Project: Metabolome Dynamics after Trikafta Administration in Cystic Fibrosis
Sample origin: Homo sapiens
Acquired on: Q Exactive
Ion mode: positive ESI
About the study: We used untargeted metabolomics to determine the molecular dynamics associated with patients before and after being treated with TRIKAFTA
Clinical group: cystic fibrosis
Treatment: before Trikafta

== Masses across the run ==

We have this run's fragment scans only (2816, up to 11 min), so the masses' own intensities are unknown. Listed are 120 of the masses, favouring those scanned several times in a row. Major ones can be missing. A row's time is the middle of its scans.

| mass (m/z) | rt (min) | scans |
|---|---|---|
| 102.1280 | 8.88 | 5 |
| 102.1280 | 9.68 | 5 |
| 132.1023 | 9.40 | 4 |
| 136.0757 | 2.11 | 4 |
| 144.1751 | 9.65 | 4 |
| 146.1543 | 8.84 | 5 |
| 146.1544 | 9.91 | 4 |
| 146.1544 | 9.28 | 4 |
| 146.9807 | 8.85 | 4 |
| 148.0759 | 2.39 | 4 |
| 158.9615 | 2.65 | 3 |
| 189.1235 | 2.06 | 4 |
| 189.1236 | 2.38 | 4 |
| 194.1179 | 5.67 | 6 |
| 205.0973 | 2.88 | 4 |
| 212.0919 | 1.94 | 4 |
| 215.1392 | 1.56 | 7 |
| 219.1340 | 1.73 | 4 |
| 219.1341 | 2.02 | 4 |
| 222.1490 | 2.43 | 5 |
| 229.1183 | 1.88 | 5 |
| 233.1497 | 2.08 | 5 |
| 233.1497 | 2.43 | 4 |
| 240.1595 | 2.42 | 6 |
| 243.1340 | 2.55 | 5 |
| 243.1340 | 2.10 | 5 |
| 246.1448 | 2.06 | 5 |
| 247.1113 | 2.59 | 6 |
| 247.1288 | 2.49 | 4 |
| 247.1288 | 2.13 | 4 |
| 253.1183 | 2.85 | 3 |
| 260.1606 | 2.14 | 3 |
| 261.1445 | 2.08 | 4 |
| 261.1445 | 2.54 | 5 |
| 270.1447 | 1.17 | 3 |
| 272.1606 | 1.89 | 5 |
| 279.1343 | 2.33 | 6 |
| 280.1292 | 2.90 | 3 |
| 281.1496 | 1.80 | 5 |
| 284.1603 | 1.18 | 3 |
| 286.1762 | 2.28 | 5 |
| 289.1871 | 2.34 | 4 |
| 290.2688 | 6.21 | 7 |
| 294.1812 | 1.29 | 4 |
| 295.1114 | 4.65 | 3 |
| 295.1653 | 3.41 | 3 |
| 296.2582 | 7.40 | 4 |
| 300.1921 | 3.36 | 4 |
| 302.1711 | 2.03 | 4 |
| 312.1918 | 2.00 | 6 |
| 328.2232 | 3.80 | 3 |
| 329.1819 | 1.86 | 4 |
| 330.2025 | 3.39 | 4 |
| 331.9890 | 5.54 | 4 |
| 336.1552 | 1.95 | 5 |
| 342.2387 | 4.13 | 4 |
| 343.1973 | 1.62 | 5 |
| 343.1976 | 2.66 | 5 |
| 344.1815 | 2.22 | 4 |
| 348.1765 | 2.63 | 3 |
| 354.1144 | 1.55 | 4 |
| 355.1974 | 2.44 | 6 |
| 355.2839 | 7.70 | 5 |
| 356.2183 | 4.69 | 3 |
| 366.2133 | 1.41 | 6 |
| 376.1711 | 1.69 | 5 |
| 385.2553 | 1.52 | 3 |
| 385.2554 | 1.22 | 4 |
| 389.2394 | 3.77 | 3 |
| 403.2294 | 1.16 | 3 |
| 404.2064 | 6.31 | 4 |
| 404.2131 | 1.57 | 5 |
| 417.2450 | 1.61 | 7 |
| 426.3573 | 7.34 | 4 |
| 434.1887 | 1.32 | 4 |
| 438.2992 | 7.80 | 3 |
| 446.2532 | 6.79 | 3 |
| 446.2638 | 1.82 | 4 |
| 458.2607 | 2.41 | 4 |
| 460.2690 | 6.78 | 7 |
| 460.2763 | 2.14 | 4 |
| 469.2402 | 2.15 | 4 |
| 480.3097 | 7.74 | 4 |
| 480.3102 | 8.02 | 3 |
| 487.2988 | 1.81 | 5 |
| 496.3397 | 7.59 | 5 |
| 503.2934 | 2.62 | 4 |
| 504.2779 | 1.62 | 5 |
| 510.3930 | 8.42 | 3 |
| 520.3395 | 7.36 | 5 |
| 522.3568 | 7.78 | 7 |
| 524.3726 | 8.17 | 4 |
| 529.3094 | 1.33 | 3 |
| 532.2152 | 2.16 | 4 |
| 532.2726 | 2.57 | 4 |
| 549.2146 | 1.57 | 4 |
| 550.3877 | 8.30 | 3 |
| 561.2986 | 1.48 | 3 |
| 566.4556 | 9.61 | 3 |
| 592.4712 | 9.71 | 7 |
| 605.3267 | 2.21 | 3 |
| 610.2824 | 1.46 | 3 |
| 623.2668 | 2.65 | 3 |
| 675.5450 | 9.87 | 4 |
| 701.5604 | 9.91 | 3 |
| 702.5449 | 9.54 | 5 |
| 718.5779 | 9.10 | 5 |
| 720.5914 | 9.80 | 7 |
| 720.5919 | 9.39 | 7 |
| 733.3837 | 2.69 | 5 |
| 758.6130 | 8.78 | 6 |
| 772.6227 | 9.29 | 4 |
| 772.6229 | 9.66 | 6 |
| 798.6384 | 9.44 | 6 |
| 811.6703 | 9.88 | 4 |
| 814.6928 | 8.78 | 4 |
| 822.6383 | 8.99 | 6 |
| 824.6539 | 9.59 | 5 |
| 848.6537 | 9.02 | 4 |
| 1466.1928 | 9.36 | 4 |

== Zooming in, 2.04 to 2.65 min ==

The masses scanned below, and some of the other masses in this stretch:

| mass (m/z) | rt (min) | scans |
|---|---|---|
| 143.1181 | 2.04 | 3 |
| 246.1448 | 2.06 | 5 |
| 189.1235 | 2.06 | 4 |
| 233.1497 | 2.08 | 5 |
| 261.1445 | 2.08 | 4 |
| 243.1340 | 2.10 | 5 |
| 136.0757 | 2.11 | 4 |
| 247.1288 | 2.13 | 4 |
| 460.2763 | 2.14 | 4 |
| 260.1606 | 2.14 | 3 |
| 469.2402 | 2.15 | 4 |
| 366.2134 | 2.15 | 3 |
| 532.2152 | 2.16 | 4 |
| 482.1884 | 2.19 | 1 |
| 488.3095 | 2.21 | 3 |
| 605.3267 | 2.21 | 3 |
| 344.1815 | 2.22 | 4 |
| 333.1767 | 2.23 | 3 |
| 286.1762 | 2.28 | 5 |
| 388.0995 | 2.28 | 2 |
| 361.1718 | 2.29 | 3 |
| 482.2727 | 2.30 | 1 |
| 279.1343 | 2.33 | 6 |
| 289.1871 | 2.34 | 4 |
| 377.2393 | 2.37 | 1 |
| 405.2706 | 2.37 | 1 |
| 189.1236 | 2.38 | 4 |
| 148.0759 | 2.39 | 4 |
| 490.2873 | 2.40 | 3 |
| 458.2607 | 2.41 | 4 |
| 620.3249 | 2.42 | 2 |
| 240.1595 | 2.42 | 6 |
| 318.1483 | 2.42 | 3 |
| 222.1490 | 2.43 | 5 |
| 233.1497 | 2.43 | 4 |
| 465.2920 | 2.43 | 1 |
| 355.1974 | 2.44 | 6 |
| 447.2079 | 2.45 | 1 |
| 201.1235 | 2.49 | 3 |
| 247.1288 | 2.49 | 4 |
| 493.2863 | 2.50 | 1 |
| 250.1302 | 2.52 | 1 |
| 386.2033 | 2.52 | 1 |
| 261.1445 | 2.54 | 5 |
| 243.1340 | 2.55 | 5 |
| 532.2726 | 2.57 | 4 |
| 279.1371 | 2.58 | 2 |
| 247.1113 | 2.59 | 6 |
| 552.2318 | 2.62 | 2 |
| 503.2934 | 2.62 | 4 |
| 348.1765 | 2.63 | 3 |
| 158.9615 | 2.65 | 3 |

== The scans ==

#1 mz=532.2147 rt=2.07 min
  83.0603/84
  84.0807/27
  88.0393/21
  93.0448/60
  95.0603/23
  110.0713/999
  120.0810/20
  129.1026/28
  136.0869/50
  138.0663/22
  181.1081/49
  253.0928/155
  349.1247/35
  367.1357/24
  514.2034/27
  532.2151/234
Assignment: C23H30N7O8+; most likely C23H29N7O8 as [M+H]+. No structure assigned. Estimated probability 1.00. Class: Polypeptides.
Chance of each structure for C23H29N7O8 [M+H]+: NC(=O)CC(NC(=O)C(CC(=O)O)NC(=O)C(N)Cc1cnc[nH]1)C(=O)NC(Cc1ccccc1)C(=O)O (in silico) (0.17) | none of these (0.83)

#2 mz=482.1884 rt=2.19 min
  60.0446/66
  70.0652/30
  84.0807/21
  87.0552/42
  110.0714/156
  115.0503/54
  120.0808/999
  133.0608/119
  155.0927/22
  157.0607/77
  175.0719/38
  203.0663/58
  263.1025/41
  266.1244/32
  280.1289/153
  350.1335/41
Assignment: C20H28N5O9+; most likely C20H27N5O9 as [M+H]+. No structure assigned. Estimated probability 0.99.
Chance of each structure for C20H27N5O9 [M+H]+: NC(=O)CC(NC(=O)C(Cc1ccccc1)NC(=O)C(CC(=O)O)NC(=O)C(N)CO)C(=O)O (in silico) (0.11) | NC(=O)CC(NC(=O)C(Cc1ccccc1)NC(=O)C(CO)NC(=O)C(N)CC(=O)O)C(=O)O (in silico) (0.07) | none of these (0.82)

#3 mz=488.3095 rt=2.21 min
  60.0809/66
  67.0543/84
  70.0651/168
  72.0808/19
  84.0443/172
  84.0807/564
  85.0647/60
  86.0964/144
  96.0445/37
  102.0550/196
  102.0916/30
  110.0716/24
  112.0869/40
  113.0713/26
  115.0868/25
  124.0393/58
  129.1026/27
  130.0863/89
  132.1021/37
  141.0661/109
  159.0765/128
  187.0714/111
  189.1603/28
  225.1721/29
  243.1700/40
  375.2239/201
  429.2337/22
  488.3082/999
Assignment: By mass alone: 102.0550 C4H8NO2+, 86.0964 C5H12N+, 84.0807 C5H10N+, 84.0443 C4H6NO+, 70.0651 C4H8N+. Formula: undetermined. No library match.

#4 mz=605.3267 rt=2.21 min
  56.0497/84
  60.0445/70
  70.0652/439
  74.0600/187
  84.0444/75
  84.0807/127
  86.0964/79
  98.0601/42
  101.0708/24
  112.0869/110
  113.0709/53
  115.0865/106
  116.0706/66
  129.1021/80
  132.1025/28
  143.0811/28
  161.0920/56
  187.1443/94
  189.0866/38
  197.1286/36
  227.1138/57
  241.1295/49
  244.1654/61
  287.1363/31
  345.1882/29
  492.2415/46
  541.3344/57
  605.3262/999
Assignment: By mass alone: 115.0865 C5H11N2O+, 84.0807 C5H10N+, 74.0600 C3H8NO+, 70.0652 C4H8N+, 56.0497 C3H6N+. Formula: undetermined. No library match.

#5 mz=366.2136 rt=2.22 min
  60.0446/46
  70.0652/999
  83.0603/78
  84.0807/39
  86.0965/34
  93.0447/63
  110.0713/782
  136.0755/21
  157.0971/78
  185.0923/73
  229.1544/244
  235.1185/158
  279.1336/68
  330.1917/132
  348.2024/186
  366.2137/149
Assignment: Precursor loses H2O to 348.2024, 2 H2O to 330.1917. C17H28N5O4+; most likely C17H27N5O4 as [M+H]+. No structure assigned. Estimated probability 0.98.
Chance of each structure for C17H27N5O4 [M+H]+: CC(C)CC(NC(=O)C1CCCN1C(=O)C(N)Cc1cnc[nH]1)C(=O)O (0.28) | CCC(C)C(NC(=O)C1CCCN1C(=O)C(N)Cc1cnc[nH]1)C(=O)O (0.17) | none of these (0.55)

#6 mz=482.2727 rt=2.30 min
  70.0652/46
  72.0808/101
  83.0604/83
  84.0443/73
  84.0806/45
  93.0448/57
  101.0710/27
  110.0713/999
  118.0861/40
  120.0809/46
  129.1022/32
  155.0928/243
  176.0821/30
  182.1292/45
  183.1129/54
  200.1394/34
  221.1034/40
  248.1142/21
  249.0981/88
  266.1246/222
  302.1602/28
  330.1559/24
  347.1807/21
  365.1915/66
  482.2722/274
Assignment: C21H36N7O6+; most likely C21H35N7O6 as [M+H]+. No structure assigned. Estimated probability 0.99. Class: Polypeptides.
Chance of each structure for C21H35N7O6 [M+H]+: CC(C)C(NC(=O)C(NC(=O)C(CCC(N)=O)NC(=O)C(N)Cc1cnc[nH]1)C(C)C)C(=O)O (in silico) (0.22) | none of these (0.78)

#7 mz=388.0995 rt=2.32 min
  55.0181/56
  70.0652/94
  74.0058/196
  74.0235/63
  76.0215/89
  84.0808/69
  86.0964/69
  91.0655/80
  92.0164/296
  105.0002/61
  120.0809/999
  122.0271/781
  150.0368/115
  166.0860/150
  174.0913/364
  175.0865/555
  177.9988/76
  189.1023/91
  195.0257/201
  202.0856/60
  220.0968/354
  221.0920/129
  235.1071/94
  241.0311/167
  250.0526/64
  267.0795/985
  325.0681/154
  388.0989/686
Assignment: C15H22N3O5S2+; most likely C15H21N3O5S2 as [M+H]+. No structure assigned. Estimated probability 0.99.
Chance of each structure for C15H21N3O5S2 [M+H]+: NC(CSSCC(N)C(=O)NC(Cc1ccccc1)C(=O)O)C(=O)O (in silico) (0.19) | none of these (0.81)

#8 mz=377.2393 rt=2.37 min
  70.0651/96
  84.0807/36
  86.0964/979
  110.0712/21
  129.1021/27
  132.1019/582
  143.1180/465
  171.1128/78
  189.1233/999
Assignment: Composition C16H33N4O6+; not identified further. Estimated probability 0.98. Class: Carboxylic acids and derivatives.

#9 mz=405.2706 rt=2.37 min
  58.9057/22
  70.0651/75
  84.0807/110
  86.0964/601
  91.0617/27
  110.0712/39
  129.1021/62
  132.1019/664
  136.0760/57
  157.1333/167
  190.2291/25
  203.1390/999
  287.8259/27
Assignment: Composition C18H37N4O6+; not identified further. Estimated probability 0.93.

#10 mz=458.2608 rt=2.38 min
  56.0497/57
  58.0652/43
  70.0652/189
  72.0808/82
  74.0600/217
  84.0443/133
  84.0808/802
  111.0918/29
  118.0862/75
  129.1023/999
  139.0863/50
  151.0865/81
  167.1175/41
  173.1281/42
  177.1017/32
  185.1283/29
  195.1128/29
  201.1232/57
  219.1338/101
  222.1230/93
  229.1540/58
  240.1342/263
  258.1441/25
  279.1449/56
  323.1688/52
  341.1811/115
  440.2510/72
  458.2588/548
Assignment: Composition C20H36N5O7+; not identified further. Estimated probability 1.00. Class: Polypeptides.

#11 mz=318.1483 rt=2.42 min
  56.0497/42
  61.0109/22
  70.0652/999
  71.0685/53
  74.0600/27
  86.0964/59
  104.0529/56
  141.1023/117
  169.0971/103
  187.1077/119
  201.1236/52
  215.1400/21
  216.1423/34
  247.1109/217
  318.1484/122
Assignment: C13H24N3O4S+; most likely C13H23N3O4S as [M+H]+. No structure assigned. Estimated probability 1.00.
Chance of each structure for C13H23N3O4S [M+H]+: Ala-Pro-Met, CSCCC(NC(=O)C1CCCN1C(=O)C(C)N)C(=O)O (0.45) | none of these (0.55)

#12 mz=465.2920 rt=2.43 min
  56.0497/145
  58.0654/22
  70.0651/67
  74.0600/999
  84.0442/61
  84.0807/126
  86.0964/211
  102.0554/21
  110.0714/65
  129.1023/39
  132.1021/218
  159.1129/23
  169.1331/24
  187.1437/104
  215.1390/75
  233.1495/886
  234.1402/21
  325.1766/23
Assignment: Composition C20H41N4O8+; not identified further. Estimated probability 0.99. Class: Carboxylic acids and derivatives.

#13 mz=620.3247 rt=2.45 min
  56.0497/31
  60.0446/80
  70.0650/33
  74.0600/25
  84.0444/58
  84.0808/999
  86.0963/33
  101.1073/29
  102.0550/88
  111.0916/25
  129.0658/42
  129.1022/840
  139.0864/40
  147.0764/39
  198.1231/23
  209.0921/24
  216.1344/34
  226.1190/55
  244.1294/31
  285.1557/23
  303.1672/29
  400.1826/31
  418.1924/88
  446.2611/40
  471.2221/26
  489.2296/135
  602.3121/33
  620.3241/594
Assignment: C25H46N7O11+; most likely C25H45N7O11 as [M+H]+. No structure assigned. Estimated probability 0.98. Class: Polypeptides.

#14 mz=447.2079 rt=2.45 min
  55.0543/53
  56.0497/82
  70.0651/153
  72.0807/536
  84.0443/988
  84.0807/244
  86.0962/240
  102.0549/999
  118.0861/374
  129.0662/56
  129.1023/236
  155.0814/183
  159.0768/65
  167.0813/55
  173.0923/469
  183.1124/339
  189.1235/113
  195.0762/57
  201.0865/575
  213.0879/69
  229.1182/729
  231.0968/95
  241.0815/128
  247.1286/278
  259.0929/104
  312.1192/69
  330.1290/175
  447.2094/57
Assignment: C18H31N4O9+; most likely C18H30N4O9 as [M+H]+. No structure assigned. Estimated probability 0.99.
Chance of each structure for C18H30N4O9 [M+H]+: CC(N)C(=O)NC(CCC(=O)O)C(=O)NC(CCC(=O)O)C(=O)NC(C(=O)O)C(C)C (in silico) (0.08) | CC(NC(=O)C(N)CCC(=O)O)C(=O)NC(CCC(=O)O)C(=O)NC(C(=O)O)C(C)C (in silico) (0.07) | none of these (0.85)

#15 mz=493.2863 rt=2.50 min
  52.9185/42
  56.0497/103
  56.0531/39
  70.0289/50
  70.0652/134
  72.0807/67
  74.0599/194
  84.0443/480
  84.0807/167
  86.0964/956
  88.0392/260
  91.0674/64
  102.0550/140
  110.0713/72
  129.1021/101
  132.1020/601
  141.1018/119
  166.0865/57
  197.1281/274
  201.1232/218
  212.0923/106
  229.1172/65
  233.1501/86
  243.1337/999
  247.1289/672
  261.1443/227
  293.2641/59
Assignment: By mass alone: 132.1020 C6H14NO2+, 88.0392 C3H6NO2+, 86.0964 C5H12N+, 84.0443 C4H6NO+, 74.0599 C3H8NO+. Formula candidates: C21H41N4O9+, score 0.13. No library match.

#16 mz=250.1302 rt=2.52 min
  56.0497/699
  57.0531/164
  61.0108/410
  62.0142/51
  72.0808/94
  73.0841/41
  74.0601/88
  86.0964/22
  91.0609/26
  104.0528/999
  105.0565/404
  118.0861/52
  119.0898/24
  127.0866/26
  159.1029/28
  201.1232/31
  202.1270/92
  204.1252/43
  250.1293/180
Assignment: [M+H]+ of C10H20N2O3S; a weak lead is met-val, CSCCC(N)C(=O)NC(C(=O)O)C(C)C or something close to it. Estimated probability 0.57. Class: Carboxylic acids and derivatives. The selected precursor is its M+1 isotope peak.

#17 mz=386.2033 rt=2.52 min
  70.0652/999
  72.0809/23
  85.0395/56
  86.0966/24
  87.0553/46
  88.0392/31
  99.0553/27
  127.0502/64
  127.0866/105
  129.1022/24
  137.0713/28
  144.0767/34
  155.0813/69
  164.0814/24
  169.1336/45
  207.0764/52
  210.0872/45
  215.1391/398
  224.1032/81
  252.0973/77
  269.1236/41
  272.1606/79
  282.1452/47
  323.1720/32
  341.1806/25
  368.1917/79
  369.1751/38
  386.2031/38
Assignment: C16H28N5O6+; most likely C16H27N5O6 as [M+H]+. No structure assigned. Estimated probability 0.95. Class: Polypeptides.
Chance of each structure for C16H27N5O6 [M+H]+: CC(C)C(NC(=O)C1CCCN1C(=O)CNC(=O)C(N)CC(N)=O)C(=O)O (in silico) (0.17) | none of these (0.83)

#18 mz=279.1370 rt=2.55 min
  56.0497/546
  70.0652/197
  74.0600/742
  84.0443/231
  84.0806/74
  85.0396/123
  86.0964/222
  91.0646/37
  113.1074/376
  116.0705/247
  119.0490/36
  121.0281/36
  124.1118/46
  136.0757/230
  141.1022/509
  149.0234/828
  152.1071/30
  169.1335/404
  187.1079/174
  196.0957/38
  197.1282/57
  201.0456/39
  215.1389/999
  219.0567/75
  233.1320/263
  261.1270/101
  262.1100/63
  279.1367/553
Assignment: C11H23N2O4S+; most likely C11H22N2O4S as [M+H]+. No structure assigned. Estimated probability 0.97. Class: Carboxylic acids and derivatives.
Chance of each structure for C11H22N2O4S [M+H]+: CCC(C)C(NC(=O)C(N)CCS(C)=O)C(=O)O (in silico) (0.06) | CC(C)CC(NC(=O)C(N)CCS(C)=O)C(=O)O (in silico) (0.05) | Ile-Met(O), CCC(C)C(N)C(=O)NC(CC[S+](C)[O-])C(=O)O (0.03) | none of these (0.86)

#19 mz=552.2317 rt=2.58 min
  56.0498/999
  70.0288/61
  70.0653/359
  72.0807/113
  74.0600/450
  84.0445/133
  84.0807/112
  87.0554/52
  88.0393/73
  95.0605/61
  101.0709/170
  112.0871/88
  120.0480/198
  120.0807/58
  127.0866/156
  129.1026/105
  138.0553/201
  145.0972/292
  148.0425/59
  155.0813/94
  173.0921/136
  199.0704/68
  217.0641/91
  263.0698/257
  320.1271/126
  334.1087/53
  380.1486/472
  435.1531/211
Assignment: By mass alone: 145.0972 C6H13N2O2+, 138.0553 C7H8NO2+, 74.0600 C3H8NO+, 70.0653 C4H8N+, 56.0498 C3H6N+. Formula: undetermined. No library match.

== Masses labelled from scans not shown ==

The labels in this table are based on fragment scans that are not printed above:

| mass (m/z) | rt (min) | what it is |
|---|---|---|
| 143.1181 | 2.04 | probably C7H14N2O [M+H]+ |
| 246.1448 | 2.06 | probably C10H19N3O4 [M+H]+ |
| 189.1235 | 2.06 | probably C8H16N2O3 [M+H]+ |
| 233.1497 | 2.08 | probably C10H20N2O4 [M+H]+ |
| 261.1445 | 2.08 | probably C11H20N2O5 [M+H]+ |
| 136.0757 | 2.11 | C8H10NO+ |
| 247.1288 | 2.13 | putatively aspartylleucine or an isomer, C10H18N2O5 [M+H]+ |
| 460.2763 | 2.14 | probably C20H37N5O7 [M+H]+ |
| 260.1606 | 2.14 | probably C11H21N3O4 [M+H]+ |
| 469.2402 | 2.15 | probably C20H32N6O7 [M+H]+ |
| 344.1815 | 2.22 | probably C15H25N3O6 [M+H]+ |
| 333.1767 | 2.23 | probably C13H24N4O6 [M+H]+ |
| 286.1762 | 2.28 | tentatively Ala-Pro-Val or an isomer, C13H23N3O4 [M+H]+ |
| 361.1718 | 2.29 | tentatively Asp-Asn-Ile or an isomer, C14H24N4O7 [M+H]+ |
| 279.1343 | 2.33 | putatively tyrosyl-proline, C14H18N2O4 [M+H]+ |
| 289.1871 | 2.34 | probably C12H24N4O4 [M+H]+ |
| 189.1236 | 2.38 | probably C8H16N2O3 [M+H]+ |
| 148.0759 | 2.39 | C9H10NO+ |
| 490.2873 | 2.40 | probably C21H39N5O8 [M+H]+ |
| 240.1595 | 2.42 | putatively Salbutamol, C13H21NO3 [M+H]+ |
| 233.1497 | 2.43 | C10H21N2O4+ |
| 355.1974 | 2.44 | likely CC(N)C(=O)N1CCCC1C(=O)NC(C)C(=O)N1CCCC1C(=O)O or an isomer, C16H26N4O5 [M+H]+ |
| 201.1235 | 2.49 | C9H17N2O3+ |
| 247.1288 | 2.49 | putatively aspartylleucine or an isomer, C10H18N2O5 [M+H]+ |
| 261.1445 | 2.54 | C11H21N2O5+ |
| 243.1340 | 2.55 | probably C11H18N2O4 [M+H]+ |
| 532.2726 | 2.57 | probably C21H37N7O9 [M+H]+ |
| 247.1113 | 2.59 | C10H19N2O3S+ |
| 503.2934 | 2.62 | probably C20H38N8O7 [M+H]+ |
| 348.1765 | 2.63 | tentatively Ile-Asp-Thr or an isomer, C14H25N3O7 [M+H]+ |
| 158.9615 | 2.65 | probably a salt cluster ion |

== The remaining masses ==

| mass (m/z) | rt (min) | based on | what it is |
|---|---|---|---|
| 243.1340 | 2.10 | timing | probably [M+H-NH3]+ of the molecule that gives 260.1606 (C11H21N3O4) |
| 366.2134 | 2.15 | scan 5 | probably C17H27N5O4 [M+H]+ |
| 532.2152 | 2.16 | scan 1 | probably C23H29N7O8 [M+H]+ |
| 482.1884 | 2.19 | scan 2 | probably C20H27N5O9 [M+H]+ |
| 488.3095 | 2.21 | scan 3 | unknown |
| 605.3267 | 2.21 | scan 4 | unknown |
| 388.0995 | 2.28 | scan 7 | probably C15H21N3O5S2 [M+H]+ |
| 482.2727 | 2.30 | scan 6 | probably C21H35N7O6 [M+H]+ |
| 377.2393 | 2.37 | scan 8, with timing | probably [2M+H]+ of the molecule that gives 189.1236 (C8H16N2O3) |
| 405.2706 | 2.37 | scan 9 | C18H37N4O6+ |
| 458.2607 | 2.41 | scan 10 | C20H36N5O7+ |
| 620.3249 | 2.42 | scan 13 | probably C25H45N7O11 [M+H]+ |
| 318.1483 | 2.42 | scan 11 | probably C13H23N3O4S [M+H]+ |
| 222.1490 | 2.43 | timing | probably [M+H-H2O]+ of the molecule that gives 240.1595 (putatively Salbutamol) |
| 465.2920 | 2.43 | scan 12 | C20H41N4O8+ |
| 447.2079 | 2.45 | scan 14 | probably C18H30N4O9 [M+H]+ |
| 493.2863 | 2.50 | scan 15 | unknown |
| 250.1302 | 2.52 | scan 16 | perhaps an isotope peak of C10H21N2O3S+ |
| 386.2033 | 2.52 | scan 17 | probably C16H27N5O6 [M+H]+ |
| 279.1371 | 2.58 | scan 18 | probably C11H22N2O4S [M+H]+ |
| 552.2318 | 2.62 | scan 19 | unknown |

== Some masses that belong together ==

- At 2.14 min, 2 masses probably come from one molecule, C11H21N3O4: 260.1606 [M+H]+ and 243.1340 [M+H-NH3]+.
- At 2.38 min, 2 masses probably come from one molecule, C8H16N2O3: 189.1236 [M+H]+ and 377.2393 [2M+H]+.
- At 2.42 min, 2 masses probably come from one molecule, putatively Salbutamol (C13H21NO3): 240.1595 [M+H]+ and 222.1490 [M+H-H2O]+.